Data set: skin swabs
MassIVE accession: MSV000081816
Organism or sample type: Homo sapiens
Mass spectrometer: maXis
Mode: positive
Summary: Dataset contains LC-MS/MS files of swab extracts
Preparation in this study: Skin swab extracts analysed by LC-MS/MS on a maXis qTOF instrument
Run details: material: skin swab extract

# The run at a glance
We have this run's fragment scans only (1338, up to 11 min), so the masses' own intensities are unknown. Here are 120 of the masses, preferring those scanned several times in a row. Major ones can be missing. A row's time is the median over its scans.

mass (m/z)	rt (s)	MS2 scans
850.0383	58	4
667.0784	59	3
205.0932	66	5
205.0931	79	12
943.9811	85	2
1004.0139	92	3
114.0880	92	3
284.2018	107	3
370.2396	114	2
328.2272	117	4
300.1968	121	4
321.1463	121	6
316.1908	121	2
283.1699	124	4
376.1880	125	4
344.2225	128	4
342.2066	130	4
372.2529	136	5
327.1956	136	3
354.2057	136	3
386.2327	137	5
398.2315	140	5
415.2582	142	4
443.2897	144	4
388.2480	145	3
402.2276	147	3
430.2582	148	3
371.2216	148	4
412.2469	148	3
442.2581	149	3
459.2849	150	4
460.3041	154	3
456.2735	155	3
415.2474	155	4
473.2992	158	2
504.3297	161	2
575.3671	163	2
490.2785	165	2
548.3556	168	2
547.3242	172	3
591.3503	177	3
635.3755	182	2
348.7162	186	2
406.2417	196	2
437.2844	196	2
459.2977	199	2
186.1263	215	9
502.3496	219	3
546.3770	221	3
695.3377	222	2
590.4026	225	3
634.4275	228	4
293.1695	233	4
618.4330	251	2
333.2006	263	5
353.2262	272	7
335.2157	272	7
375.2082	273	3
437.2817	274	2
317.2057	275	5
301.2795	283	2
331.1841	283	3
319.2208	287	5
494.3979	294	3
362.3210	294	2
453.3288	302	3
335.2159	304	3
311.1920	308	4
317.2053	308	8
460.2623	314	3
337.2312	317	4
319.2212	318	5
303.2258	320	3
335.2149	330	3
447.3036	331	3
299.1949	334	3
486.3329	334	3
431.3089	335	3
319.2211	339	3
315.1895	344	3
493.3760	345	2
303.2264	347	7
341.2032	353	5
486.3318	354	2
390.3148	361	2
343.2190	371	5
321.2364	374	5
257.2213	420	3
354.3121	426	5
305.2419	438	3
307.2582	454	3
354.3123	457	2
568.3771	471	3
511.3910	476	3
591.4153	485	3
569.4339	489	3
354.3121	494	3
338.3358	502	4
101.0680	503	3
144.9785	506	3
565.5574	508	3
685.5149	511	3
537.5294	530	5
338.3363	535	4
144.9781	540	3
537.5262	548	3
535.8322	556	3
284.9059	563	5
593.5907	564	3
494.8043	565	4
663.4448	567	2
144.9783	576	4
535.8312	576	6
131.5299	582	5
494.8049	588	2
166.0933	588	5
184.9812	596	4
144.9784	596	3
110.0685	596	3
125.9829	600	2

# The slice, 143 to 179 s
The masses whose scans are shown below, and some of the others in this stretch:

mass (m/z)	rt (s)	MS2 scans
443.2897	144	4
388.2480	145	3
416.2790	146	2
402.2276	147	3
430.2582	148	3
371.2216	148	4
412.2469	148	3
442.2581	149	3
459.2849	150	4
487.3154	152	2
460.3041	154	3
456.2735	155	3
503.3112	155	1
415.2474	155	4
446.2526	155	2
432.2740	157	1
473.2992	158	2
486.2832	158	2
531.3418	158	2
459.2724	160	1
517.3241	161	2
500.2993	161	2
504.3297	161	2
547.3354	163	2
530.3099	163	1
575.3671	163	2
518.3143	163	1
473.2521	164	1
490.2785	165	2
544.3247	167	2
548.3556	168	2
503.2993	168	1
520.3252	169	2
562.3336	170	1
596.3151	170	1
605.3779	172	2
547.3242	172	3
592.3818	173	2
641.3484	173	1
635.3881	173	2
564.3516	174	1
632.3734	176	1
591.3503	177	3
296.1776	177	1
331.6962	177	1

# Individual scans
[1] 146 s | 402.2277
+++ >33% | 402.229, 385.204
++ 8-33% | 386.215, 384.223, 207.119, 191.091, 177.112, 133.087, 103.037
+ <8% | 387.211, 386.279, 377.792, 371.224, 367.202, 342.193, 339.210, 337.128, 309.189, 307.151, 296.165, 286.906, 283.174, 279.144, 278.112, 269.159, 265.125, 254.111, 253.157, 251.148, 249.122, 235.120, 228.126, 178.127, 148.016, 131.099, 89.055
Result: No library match. No confident formula. Neutral losses: NH3 to 385.204. Fragments with one fitting formula: 103.037 C4H7O3+.

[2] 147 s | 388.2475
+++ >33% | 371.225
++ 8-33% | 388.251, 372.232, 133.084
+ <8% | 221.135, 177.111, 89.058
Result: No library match. Ranked ion formulas (unconfirmed): C20H38NO4S+ 0.08.

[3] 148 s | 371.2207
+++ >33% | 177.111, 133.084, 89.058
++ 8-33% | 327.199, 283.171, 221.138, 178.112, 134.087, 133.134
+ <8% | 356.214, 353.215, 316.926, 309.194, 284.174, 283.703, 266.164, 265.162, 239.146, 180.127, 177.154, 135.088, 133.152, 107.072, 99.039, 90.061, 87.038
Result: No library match. No confident formula. Fragments with one fitting formula: 133.134 C6H17N2O+, 89.058 C4H9O2+.

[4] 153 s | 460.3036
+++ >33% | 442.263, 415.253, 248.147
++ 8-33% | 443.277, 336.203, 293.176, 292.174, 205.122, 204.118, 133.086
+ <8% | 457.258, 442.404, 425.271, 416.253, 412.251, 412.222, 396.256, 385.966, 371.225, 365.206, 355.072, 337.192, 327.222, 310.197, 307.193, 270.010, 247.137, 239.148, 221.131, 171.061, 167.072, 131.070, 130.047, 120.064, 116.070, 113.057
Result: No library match. No confident formula. Neutral losses: NH3 to 443.277. Fragments with one fitting formula: 120.064 C4H10NO3+.

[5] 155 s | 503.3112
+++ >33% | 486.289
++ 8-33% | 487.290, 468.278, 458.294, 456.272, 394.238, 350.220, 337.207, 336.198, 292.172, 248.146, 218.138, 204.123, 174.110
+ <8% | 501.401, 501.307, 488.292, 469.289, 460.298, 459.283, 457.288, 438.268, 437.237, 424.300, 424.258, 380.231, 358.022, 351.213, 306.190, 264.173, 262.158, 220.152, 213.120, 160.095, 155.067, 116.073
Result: Ion formula probably C22H47O12+. A better scan would help confirm this.

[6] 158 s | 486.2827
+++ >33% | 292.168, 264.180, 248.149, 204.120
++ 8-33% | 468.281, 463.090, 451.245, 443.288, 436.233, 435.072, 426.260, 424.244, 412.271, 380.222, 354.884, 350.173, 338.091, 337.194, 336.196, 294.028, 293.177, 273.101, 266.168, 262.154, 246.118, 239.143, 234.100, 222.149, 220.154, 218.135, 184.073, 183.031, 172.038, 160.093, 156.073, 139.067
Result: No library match. No confident formula. Neutral losses: H2O + NH3 to 451.245, C2H4O2 to 426.260.

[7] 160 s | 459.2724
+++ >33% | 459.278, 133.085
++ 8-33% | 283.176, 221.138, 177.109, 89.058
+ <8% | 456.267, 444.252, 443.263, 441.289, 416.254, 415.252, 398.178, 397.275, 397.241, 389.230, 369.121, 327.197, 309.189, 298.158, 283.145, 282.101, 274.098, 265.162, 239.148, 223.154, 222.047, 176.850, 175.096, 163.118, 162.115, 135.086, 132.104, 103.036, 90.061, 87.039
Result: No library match. No confident formula. Fragments with one fitting formula: 132.104 C6H14NO2+, 89.058 C4H9O2+.

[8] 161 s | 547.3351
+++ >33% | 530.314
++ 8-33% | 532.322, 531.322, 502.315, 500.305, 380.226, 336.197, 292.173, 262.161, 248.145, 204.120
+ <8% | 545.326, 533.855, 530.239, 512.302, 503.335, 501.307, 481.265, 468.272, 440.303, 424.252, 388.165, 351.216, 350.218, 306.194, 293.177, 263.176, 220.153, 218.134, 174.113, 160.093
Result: Ion formula probably C24H51O13+. A better scan would help confirm this.

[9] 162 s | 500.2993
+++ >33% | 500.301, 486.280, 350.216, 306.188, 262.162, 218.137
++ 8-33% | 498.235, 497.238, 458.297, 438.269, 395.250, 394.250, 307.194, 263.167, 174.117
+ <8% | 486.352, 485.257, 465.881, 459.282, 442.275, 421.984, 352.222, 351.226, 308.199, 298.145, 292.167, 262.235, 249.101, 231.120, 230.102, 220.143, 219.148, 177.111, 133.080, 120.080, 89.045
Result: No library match. Ranked ion formulas (unconfirmed): C22H47NO9P+ 0.52. If right, neutral C22H46NO9P, [M+H]+. Assuming C22H47NO9P+: peaks explained: 486.280 C21H45NO9P+, 306.188 C14H28NO6+, 292.167 C13H27NO4P+, 262.235 C14H32NO3+, 262.162 C12H24NO5+, 231.120 C11H19O5+, 230.102 C10H16NO5+, 218.137 C10H20NO4+, 177.111 C8H17O4+, 120.080 C8H10N+.

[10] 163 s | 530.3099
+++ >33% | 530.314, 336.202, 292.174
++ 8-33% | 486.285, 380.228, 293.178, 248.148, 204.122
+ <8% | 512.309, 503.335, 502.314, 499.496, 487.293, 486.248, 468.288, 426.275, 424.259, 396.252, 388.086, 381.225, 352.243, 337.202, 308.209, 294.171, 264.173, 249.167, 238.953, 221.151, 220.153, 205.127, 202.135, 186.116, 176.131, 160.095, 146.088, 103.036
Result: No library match. Ranked ion formulas (unconfirmed): C27H48NO7S+ 0.13. Neutral losses: CO to 502.314.

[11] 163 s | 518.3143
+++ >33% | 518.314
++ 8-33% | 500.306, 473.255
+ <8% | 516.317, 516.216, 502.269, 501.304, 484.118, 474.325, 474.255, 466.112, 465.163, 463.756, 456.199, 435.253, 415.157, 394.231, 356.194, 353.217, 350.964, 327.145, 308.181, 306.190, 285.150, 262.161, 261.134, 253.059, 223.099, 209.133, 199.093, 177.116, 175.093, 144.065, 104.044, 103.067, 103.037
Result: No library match. No confident formula. Neutral losses: H2O to 500.306, CO2 to 474.325, C2H7N to 473.255. Fragments with one fitting formula: 103.037 C4H7O3+.

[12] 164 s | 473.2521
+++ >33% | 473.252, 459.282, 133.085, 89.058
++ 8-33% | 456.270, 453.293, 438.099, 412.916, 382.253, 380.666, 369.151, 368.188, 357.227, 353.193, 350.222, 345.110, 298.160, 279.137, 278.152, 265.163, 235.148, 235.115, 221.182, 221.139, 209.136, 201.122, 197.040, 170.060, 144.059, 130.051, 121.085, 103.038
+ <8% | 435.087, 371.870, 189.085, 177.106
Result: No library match. No confident formula. Fragments with one fitting formula: 121.085 C5H13O3+, 103.038 C4H7O3+, 89.058 C4H9O2+.

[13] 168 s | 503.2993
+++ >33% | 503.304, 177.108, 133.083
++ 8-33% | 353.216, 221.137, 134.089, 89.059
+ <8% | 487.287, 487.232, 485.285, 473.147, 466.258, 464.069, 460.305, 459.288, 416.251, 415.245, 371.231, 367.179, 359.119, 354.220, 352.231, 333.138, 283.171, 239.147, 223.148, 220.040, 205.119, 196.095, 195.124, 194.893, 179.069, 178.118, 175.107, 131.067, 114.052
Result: The ion is C22H47O12+. A better scan would help confirm this.

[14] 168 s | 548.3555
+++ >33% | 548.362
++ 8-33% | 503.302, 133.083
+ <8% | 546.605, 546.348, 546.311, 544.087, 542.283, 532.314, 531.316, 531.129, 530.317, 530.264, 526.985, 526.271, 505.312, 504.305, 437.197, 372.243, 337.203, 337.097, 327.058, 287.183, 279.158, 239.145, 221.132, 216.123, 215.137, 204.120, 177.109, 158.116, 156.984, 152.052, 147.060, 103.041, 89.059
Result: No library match. No confident formula. Neutral losses: C2H7N to 503.302. Fragments with one fitting formula: 89.059 C4H9O2+.

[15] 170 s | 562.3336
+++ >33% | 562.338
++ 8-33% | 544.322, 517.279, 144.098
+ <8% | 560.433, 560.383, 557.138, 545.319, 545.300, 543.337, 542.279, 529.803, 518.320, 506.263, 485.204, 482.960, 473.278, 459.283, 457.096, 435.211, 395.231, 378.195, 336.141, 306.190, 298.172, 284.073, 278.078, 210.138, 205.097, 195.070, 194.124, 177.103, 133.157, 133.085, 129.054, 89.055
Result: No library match. No confident formula. Neutral losses: H2O to 544.322, C2H7N to 517.279.

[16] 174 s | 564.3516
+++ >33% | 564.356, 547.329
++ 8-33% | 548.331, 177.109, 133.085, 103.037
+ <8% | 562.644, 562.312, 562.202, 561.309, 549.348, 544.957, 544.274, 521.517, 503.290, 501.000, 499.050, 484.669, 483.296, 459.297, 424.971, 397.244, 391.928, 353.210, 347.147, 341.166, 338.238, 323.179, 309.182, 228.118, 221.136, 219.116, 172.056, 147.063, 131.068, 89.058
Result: [M+NH4]+ of C24H50O13, probably dodecaethylene glycol, OCCOCCOCCOCCOCCOCCOCCOCCOCCOCCOCCOCCO. Class: Organooxygen compounds. A better scan would help confirm this.
Candidates for C24H50O13 [M+NH4]+, with the chance of each:
- dodecaethylene glycol, OCCOCCOCCOCCOCCOCCOCCOCCOCCOCCOCCOCCO: 79%
- something else: 21%
Fragment ions:
- m/z 89.058 C4H9O2+
- m/z 133.085 C6H13O3+
- m/z 219.116 C17H15+
- m/z 221.136 C10H21O5+
- m/z 547.329 C24H51O13+ loss of NH3
- m/z 564.356 C24H54NO13+ (precursor)

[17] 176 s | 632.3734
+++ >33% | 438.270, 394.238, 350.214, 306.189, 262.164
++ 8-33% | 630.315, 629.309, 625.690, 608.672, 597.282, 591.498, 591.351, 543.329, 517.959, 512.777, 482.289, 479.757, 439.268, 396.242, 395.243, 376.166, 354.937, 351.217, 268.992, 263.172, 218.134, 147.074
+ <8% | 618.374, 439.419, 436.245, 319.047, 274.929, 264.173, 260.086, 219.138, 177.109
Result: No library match. Ranked ion formulas (unconfirmed): C35H55NO7P+ 0.13.

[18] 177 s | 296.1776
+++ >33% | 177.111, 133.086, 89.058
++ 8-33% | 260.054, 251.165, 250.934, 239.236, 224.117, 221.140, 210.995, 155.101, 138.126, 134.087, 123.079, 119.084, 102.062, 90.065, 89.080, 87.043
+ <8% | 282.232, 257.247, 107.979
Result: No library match. No confident formula. Fragments with one fitting formula: 89.058 C4H9O2+, 87.043 C4H7O2+.

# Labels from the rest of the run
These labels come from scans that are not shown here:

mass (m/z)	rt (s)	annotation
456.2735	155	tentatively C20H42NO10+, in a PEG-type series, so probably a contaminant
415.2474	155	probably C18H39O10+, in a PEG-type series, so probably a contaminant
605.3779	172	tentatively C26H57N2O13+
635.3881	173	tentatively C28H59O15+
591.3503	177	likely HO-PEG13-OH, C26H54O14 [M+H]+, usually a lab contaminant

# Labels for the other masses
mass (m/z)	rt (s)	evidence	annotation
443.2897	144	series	likely an ethoxylated polymer, one of a series 44.026 Da apart in neutral mass
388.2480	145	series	likely an ethoxylated polymer, one of a series 44.026 Da apart in neutral mass
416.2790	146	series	likely an ethoxylated polymer, one of a series 44.026 Da apart in neutral mass
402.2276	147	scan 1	unknown
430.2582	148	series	likely an ethoxylated polymer, one of a series 44.026 Da apart in neutral mass
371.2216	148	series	likely an ethoxylated polymer, one of a series 44.026 Da apart in neutral mass
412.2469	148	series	likely an ethoxylated polymer, one of a series 44.026 Da apart in neutral mass
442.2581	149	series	likely an ethoxylated polymer, one of a series 44.026 Da apart in neutral mass
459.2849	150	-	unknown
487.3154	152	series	likely an ethoxylated polymer, one of a series 44.026 Da apart in neutral mass
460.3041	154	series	likely an ethoxylated polymer, one of a series 44.026 Da apart in neutral mass
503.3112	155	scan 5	tentatively C22H47O12+
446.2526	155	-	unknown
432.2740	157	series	likely an ethoxylated polymer, one of a series 44.026 Da apart in neutral mass
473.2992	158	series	likely an ethoxylated polymer, one of a series 44.026 Da apart in neutral mass
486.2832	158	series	likely an ethoxylated polymer, one of a series 44.026 Da apart in neutral mass
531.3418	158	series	likely an ethoxylated polymer, one of a series 44.026 Da apart in neutral mass
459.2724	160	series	likely an ethoxylated polymer, one of a series 44.026 Da apart in neutral mass
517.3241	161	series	likely an ethoxylated polymer, one of a series 44.026 Da apart in neutral mass
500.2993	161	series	likely an ethoxylated polymer, one of a series 44.026 Da apart in neutral mass
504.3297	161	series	likely an ethoxylated polymer, one of a series 44.026 Da apart in neutral mass
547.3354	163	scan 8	tentatively C24H51O13+
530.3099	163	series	likely an ethoxylated polymer, one of a series 44.026 Da apart in neutral mass
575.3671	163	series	likely an ethoxylated polymer, one of a series 44.026 Da apart in neutral mass
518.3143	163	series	likely an ethoxylated polymer, one of a series 44.026 Da apart in neutral mass
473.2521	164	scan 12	unknown
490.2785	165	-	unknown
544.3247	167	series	likely an ethoxylated polymer, one of a series 44.026 Da apart in neutral mass
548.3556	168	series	likely an ethoxylated polymer, one of a series 44.026 Da apart in neutral mass
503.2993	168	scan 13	probably C22H47O12+, in a PEG-type series, so probably a contaminant
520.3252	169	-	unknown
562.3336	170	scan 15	unknown
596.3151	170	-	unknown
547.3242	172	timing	probably [M+H]+ of the molecule that gives 564.3516 (likely dodecaethylene glycol), usually a lab contaminant
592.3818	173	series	likely an ethoxylated polymer, one of a series 44.026 Da apart in neutral mass
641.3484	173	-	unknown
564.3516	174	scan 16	likely dodecaethylene glycol, C24H50O13 [M+NH4]+, usually a lab contaminant
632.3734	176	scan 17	unknown
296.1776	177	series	likely an ethoxylated polymer, one of a series 44.026 Da apart in neutral mass
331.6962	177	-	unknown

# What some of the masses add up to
- At 174 s, 2 masses probably come from one molecule, likely dodecaethylene glycol (C24H50O13), usually a lab contaminant: 564.3516 [M+NH4]+ and 547.3242 [M+H]+.